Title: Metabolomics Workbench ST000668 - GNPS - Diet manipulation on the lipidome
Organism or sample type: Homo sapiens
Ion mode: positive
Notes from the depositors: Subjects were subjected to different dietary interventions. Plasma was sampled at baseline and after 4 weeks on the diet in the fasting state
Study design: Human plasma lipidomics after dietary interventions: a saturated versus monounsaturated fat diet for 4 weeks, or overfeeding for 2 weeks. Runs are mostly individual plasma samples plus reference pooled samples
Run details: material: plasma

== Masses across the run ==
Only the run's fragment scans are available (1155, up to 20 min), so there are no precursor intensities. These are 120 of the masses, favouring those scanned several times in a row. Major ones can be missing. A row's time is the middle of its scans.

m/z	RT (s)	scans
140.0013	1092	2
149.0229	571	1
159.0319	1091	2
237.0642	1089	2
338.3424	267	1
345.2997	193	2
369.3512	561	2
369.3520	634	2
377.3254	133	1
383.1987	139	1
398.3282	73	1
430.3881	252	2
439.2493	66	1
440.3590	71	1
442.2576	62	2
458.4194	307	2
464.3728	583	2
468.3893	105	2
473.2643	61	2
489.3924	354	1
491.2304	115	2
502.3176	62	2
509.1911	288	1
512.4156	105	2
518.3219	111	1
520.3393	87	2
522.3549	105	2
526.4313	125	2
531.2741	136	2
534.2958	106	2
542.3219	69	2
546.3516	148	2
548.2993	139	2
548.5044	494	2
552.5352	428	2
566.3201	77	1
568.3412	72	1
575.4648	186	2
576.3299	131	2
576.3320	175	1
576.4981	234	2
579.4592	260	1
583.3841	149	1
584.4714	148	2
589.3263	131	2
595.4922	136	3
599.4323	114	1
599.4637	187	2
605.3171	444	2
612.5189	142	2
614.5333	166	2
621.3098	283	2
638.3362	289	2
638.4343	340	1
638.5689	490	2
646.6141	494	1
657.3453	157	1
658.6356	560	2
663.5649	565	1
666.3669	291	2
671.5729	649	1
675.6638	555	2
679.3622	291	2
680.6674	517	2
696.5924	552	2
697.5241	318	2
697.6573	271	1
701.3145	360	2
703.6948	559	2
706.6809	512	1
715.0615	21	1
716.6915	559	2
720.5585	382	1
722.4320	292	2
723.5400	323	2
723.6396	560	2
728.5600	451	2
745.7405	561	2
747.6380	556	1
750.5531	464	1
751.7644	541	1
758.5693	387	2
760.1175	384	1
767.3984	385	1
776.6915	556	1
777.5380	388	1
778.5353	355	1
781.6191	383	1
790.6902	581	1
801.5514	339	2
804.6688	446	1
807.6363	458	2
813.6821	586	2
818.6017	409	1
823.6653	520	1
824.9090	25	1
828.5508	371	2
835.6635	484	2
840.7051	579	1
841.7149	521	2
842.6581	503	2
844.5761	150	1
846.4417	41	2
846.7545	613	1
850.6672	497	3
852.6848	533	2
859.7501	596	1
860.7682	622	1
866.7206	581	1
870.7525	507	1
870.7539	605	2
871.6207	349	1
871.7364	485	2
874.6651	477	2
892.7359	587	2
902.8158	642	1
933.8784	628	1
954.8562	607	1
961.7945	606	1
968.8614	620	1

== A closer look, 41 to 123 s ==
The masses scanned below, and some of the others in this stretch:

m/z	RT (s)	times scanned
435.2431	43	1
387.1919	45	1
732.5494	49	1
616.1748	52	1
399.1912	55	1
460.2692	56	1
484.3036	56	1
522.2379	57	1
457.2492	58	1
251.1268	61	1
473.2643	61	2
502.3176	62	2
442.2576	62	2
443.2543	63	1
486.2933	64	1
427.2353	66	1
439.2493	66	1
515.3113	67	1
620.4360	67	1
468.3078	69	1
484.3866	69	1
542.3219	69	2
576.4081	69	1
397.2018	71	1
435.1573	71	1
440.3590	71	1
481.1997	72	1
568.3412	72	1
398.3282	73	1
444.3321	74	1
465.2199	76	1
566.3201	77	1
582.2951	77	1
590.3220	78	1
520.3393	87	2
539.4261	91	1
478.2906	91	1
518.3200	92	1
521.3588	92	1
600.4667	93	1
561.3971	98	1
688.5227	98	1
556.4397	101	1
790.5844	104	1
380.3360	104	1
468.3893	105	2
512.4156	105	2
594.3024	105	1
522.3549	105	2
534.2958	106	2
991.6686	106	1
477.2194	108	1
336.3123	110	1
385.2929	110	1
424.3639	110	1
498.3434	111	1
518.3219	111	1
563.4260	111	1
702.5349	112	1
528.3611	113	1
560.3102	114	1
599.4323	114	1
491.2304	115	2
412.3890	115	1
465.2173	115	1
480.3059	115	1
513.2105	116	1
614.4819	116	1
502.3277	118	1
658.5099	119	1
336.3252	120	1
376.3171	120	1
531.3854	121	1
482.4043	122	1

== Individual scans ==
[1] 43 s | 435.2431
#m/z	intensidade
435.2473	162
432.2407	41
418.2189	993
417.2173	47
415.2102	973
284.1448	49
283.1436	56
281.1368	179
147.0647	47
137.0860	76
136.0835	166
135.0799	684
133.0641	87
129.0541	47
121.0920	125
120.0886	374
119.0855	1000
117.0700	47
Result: Mass differences fit NH3 to 418.2189. Small ions: 119.0855 C9H11+.

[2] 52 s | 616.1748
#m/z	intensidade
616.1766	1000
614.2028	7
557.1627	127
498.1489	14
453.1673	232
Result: Best ion formula, uncertain: C28H26F4N7O3S+.
Chance of each structure for C28H25F4N7O3S [M+H]+: 0.13 CN(C1CCC2=Cc3c(cnn3-c3ccc(F)cc3)CC2(C(=O)c2cc(C(F)(F)F)ccn2)C1)S(=O)(=O)c1cnnn1C | 0.04 Cn1cc(S(=O)(=O)N(CC(F)F)C2CCC3=Cc4c(cnn4-c4ccc(F)cc4)CC3(C(=O)c3cc(F)ccn3)C2)nn1 | 0.04 CN(C1CCC2=Cc3c(cnn3-c3ccc(F)cc3)CC2(C(=O)c2cc(C(F)(F)F)ccn2)C1)S(=O)(=O)c1cn(C)nn1 | 0.79 other

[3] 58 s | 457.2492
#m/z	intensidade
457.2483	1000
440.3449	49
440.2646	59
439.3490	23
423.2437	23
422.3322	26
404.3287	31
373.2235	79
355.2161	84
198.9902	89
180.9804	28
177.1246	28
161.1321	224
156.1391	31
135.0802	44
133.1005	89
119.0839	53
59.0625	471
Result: Small ions: 161.1321 C12H17+, 156.1391 C9H18NO+, 133.1005 C10H13+.

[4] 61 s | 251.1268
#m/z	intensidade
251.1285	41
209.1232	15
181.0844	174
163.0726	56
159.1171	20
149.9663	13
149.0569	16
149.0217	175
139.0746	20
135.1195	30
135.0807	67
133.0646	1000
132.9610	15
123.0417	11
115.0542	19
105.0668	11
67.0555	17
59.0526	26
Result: Best ion formula, uncertain: C14H19O4+. This spectrum alone may not be enough to confirm it.
Peak assignments: 251.1285 C14H19O4+ precursor | 135.0807 C9H11O+ | 133.0646 C9H9O+

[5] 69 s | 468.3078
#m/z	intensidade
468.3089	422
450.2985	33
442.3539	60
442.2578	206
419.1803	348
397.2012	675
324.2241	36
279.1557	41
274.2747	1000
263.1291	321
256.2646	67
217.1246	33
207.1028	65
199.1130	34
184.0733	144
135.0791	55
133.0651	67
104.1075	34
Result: The ion is C22H47NO7P+. Class: Glycerophospholipids.
Peak assignments: 468.3089 C22H47NO7P+ precursor | 274.2747 C16H36NO2+ | 256.2646 C16H34NO+ | 207.1028 C12H15O3+ | 184.0733 C5H15NO4P+ | 133.0651 C9H9O+

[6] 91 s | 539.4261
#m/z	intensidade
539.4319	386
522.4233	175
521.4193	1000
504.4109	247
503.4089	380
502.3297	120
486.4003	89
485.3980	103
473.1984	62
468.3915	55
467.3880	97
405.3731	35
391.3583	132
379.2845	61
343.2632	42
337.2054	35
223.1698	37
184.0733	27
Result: Best ion formula, uncertain: C32H59O6+.
Peak assignments: 539.4319 C32H59O6+ precursor | 521.4193 C32H57O5+ | 503.4089 C32H55O4+ | 485.3980 C32H53O3+ | 467.3880 C32H51O2+ | 391.3583 C26H47O2+ | 379.2845 C23H39O4+
Chance of each structure for C32H58O6 [M+H]+: 0.13 13,20-dioxodotriacontanedioic acid, O=C(O)CCCCCCCCCCCC(=O)CCCCCCC(=O)CCCCCCCCCCCC(=O)O | 0.87 other

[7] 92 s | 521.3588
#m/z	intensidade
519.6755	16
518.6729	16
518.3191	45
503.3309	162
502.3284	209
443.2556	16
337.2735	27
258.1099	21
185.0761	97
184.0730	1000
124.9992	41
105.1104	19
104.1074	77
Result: Small ions: 104.1074 C5H14NO+. Formula candidates: C29H49N2O6+, score 0.10.

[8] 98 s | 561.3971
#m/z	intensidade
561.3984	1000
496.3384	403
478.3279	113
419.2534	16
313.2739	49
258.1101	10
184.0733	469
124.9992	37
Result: Formula candidates: C28H58NaO9+, score 0.12.

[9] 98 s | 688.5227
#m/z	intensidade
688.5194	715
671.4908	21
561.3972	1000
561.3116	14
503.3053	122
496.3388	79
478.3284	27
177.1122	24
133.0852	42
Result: Best ion formula, uncertain: C34H74NO12+. This scan alone may not settle the call. Some main peaks are unassigned, so the spectrum may be mixed.

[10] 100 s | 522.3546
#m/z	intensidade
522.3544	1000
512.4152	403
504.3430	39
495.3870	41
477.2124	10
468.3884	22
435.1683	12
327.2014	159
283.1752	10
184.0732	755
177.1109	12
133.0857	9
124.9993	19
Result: The ion is C26H53NO7P+. Class: Glycerophospholipids.
Peak assignments: 522.3544 C26H53NO7P+ precursor | 504.3430 C26H51NO6P+ | 184.0732 C5H15NO4P+

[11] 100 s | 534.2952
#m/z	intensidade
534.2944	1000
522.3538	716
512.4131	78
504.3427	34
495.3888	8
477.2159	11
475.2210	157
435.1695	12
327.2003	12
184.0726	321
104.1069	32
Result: Best ion formula, uncertain: C24H50KNO7P+.

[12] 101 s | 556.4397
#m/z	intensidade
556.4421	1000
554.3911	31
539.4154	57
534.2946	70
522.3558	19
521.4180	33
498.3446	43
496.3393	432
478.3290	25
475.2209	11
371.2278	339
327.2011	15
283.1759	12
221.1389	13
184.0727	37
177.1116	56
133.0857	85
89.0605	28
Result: The ion is C28H62NO9+.

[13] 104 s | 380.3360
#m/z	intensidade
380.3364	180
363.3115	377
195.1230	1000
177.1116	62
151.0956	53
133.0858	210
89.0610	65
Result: [M+NH4]+ of C20H42O5; probably 3,6,9,12-Tetraoxatetracosan-1-ol, CCCCCCCCCCCCOCCOCCOCCOCCO or a near isomer. Class: Organooxygen compounds.
Peak assignments: 380.3364 C20H46NO5+ precursor | 363.3115 C20H43O5+ | 195.1230 C8H19O5+ | 151.0956 C6H15O4+

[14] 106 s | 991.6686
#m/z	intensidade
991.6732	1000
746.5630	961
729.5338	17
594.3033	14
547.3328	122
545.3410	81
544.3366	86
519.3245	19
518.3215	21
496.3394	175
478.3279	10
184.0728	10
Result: A weak lead: LPC 16:0, C24H50NO7P, [2M+H]+. Another ion of the same compound would help confirm this.

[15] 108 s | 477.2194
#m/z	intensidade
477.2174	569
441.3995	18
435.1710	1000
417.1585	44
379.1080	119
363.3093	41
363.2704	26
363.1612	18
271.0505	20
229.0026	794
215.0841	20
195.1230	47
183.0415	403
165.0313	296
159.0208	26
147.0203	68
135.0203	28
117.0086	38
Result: Best ion formula, uncertain: C22H39O7P2+. Class: Benzene and substituted derivatives.
Peak assignments: 477.2174 C22H39O7P2+ precursor | 435.1710 C19H33O7P2+ | 417.1585 C19H31O6P2+ | 379.1080 C15H25O7P2+ | 229.0026 C5H11O6P2+ | 165.0313 C5H10O4P+ | 147.0203 C5H8O3P+

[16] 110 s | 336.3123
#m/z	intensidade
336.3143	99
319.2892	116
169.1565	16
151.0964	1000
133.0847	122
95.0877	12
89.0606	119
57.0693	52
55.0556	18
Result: Small ions: 89.0606 C4H9O2+, 57.0693 C4H9+.

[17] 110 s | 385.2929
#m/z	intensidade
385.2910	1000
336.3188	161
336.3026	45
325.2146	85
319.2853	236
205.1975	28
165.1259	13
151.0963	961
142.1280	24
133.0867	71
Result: Likely formula C20H42O5 ([M+Na]+, ion C20H42NaO5+). Class: Organooxygen compounds. Another ion of the same compound would help confirm this.
Peak assignments: 385.2910 C20H42NaO5+ precursor | 319.2853 C18H39O4+ | 151.0963 C6H15O4+

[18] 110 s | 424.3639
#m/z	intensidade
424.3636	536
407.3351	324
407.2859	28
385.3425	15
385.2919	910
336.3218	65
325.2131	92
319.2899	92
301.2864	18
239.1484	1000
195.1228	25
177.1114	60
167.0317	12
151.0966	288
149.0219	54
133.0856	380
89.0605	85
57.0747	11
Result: [M+NH4]+ of C22H46O6; probably Laureth-5, CCCCCCCCCCCCOCCOCCOCCOCCOCCO or a near isomer. Class: Organooxygen compounds.
Peak assignments: 424.3636 C22H50NO6+ precursor | 407.3351 C22H47O6+ | 239.1484 C10H23O6+ | 151.0966 C6H15O4+

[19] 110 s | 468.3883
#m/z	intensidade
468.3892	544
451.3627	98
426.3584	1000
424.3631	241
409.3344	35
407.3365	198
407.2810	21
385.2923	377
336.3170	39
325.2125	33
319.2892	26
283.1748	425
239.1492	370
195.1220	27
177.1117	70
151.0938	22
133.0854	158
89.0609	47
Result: Likely formula C24H50O7 ([M+NH4]+, ion C24H54NO7+).

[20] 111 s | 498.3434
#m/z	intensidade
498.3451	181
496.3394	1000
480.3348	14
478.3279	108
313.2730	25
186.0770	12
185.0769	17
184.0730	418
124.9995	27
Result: Best ion formula, uncertain: C24H51NO7P+. What was isolated is the M+2 isotope of that ion.

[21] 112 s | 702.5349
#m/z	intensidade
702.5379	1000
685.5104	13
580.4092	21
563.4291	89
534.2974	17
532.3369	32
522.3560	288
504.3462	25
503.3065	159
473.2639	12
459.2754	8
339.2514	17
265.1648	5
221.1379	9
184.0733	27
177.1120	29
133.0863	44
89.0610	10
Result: Best ion formula, uncertain: C35H76NO12+.

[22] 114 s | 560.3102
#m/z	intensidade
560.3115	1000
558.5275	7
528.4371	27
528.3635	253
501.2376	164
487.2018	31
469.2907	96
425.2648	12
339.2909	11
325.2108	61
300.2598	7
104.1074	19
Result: The ion is C26H52KNO7P+. Another ion of the same compound would help confirm this.

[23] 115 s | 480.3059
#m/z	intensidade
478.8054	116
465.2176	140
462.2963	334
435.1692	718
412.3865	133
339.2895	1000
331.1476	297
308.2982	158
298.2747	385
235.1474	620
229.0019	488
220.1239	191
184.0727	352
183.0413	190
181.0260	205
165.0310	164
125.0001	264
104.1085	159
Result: Best ion formula, uncertain: C23H47NO7P+. Class: Glycerophospholipids.
Peak assignments: 462.2963 C23H45NO6P+ | 339.2895 C21H39O3+ | 298.2747 C18H36NO2+ | 235.1474 C18H19+ | 184.0727 C5H15NO4P+ | 183.0413 C5H12O5P+ | 181.0260 C5H10O5P+ | 165.0310 C5H10O4P+ | 125.0001 C2H6O4P+

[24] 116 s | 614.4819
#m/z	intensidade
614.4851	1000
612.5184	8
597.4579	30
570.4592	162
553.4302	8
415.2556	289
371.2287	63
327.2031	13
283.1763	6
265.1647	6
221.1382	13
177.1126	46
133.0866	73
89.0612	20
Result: Tentatively CCCCCCCCCCCCCOCCOCCOCCOCCOCCOCCOCCOCCOCCO or a related isomer (C31H64O10, [M+NH4]+). Class: Organooxygen compounds.
Peak assignments: 614.4851 C31H68NO10+ precursor | 597.4579 C31H65O10+ | 415.2556 C18H39O10+ | 371.2287 C16H35O9+ | 327.2031 C14H31O8+ | 221.1382 C10H21O5+ | 177.1126 C8H17O4+ | 133.0866 C6H13O3+

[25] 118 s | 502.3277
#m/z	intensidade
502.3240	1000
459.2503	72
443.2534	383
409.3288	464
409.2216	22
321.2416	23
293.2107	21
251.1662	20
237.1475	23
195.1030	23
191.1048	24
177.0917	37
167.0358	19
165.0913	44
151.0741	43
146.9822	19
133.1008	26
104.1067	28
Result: Mass differences fit C3H9N to 443.2534. Small ions: 133.1008 C10H13+, 104.1067 C5H14NO+. Formula candidates: C28H44N3O5+, score 0.09.

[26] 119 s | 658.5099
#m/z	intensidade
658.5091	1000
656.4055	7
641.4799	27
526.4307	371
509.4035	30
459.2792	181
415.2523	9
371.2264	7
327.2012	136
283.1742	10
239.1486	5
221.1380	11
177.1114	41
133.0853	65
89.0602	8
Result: Best ion formula, uncertain: C33H72NO11+.
Peak assignments: 658.5091 C33H72NO11+ precursor | 641.4799 C33H69O11+ | 509.4035 C27H57O8+ | 459.2792 C20H43O11+ | 327.2012 C14H31O8+ | 177.1114 C8H17O4+ | 133.0853 C6H13O3+
Chance of each structure for C33H68O11 [M+NH4]+: 0.10 C13-Alcohol-10-ethoxylate, CCCCCCCCCCCCCOCCOCCOCCOCCOCCOCCOCCOCCOCCOCCO | 0.90 other

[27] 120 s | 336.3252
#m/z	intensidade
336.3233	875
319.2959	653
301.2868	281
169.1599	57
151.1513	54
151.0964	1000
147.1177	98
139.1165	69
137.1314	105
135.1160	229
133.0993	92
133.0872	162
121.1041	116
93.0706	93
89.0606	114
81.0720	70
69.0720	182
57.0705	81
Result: Small ions: 135.1160 C10H15+, 93.0706 C7H9+, 89.0606 C4H9O2+, 57.0705 C4H9+.

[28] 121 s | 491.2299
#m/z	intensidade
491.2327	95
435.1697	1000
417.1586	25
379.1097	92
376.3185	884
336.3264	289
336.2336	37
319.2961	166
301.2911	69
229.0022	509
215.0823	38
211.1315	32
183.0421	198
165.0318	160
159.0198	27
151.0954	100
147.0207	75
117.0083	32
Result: Best ion formula, uncertain: C23H41O7P2+.
Peak assignments: 491.2327 C23H41O7P2+ precursor | 435.1697 C19H33O7P2+ | 229.0022 C5H11O6P2+ | 165.0318 C5H10O4P+ | 147.0207 C5H8O3P+

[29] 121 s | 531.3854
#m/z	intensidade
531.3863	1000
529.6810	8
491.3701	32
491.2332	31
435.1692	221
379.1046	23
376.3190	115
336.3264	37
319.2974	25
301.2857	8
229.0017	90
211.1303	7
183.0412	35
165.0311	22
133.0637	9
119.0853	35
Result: The ion is C27H56NaO8+. Another ion of the same compound would help confirm this.

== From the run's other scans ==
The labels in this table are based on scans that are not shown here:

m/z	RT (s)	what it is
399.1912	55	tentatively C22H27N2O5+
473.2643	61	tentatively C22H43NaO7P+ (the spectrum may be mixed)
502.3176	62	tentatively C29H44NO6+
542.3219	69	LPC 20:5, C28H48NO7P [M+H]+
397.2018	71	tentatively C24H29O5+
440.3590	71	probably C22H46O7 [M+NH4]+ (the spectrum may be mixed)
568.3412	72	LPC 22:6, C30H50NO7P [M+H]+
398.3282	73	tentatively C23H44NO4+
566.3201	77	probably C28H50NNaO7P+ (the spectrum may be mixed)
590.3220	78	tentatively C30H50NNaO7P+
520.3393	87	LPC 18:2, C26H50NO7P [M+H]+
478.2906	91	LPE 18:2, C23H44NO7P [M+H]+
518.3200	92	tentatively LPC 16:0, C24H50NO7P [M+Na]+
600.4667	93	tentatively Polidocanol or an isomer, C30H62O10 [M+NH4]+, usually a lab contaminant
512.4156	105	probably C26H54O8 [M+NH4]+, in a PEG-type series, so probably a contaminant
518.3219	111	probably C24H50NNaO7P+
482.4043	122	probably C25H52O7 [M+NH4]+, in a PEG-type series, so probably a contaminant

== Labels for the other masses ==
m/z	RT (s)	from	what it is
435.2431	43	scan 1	no label
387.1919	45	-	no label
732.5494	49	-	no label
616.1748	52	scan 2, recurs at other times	tentatively C28H26F4N7O3S+ (perhaps background, or a peak's tail)
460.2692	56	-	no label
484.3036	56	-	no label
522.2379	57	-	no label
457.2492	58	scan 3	no label
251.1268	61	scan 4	tentatively C14H19O4+
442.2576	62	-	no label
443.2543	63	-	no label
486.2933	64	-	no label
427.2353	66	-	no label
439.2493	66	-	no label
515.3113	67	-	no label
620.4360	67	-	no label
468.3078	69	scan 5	C22H47NO7P+
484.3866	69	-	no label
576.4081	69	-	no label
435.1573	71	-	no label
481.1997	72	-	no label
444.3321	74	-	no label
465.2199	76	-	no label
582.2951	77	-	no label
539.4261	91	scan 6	tentatively C32H59O6+
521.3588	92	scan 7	no label
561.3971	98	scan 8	no label
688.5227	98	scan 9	tentatively C34H74NO12+ (the spectrum may be mixed), in a PEG-type series, so probably a contaminant
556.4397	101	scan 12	probably C28H62NO9+, in a PEG-type series, so probably a contaminant
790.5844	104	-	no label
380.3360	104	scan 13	likely 3,6,9,12-Tetraoxatetracosan-1-ol or an isomer, C20H42O5 [M+NH4]+, usually a lab contaminant
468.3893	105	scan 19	probably C24H50O7 [M+NH4]+, in a PEG-type series, so probably a contaminant
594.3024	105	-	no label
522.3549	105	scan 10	C26H53NO7P+
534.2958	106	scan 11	tentatively C24H50KNO7P+
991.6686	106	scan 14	tentatively LPC 16:0, C24H50NO7P [2M+H]+
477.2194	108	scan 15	tentatively C22H39O7P2+
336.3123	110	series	likely a PEG-type polymer or detergent, one of a series 44.026 Da apart in neutral mass
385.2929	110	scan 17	probably C20H42O5 [M+Na]+
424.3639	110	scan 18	likely Laureth-5 or an isomer, C22H46O6 [M+NH4]+, usually a lab contaminant
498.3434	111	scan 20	perhaps an isotope peak of C24H51NO7P+
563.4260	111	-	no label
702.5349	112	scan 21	tentatively C35H76NO12+
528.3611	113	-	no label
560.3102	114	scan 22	probably C26H52KNO7P+
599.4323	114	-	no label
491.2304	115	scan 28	tentatively C23H41O7P2+
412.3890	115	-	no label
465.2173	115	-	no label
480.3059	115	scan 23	tentatively C23H47NO7P+
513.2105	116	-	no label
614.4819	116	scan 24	tentatively CCCCCCCCCCCCCOCCOCCOCCOCCOCCOCCOCCOCCOCCO or an isomer, C31H64O10 [M+NH4]+, usually a lab contaminant
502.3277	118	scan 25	no label
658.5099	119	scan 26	tentatively C33H72NO11+
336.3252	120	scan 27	no label
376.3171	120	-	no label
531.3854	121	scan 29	probably C27H56NaO8+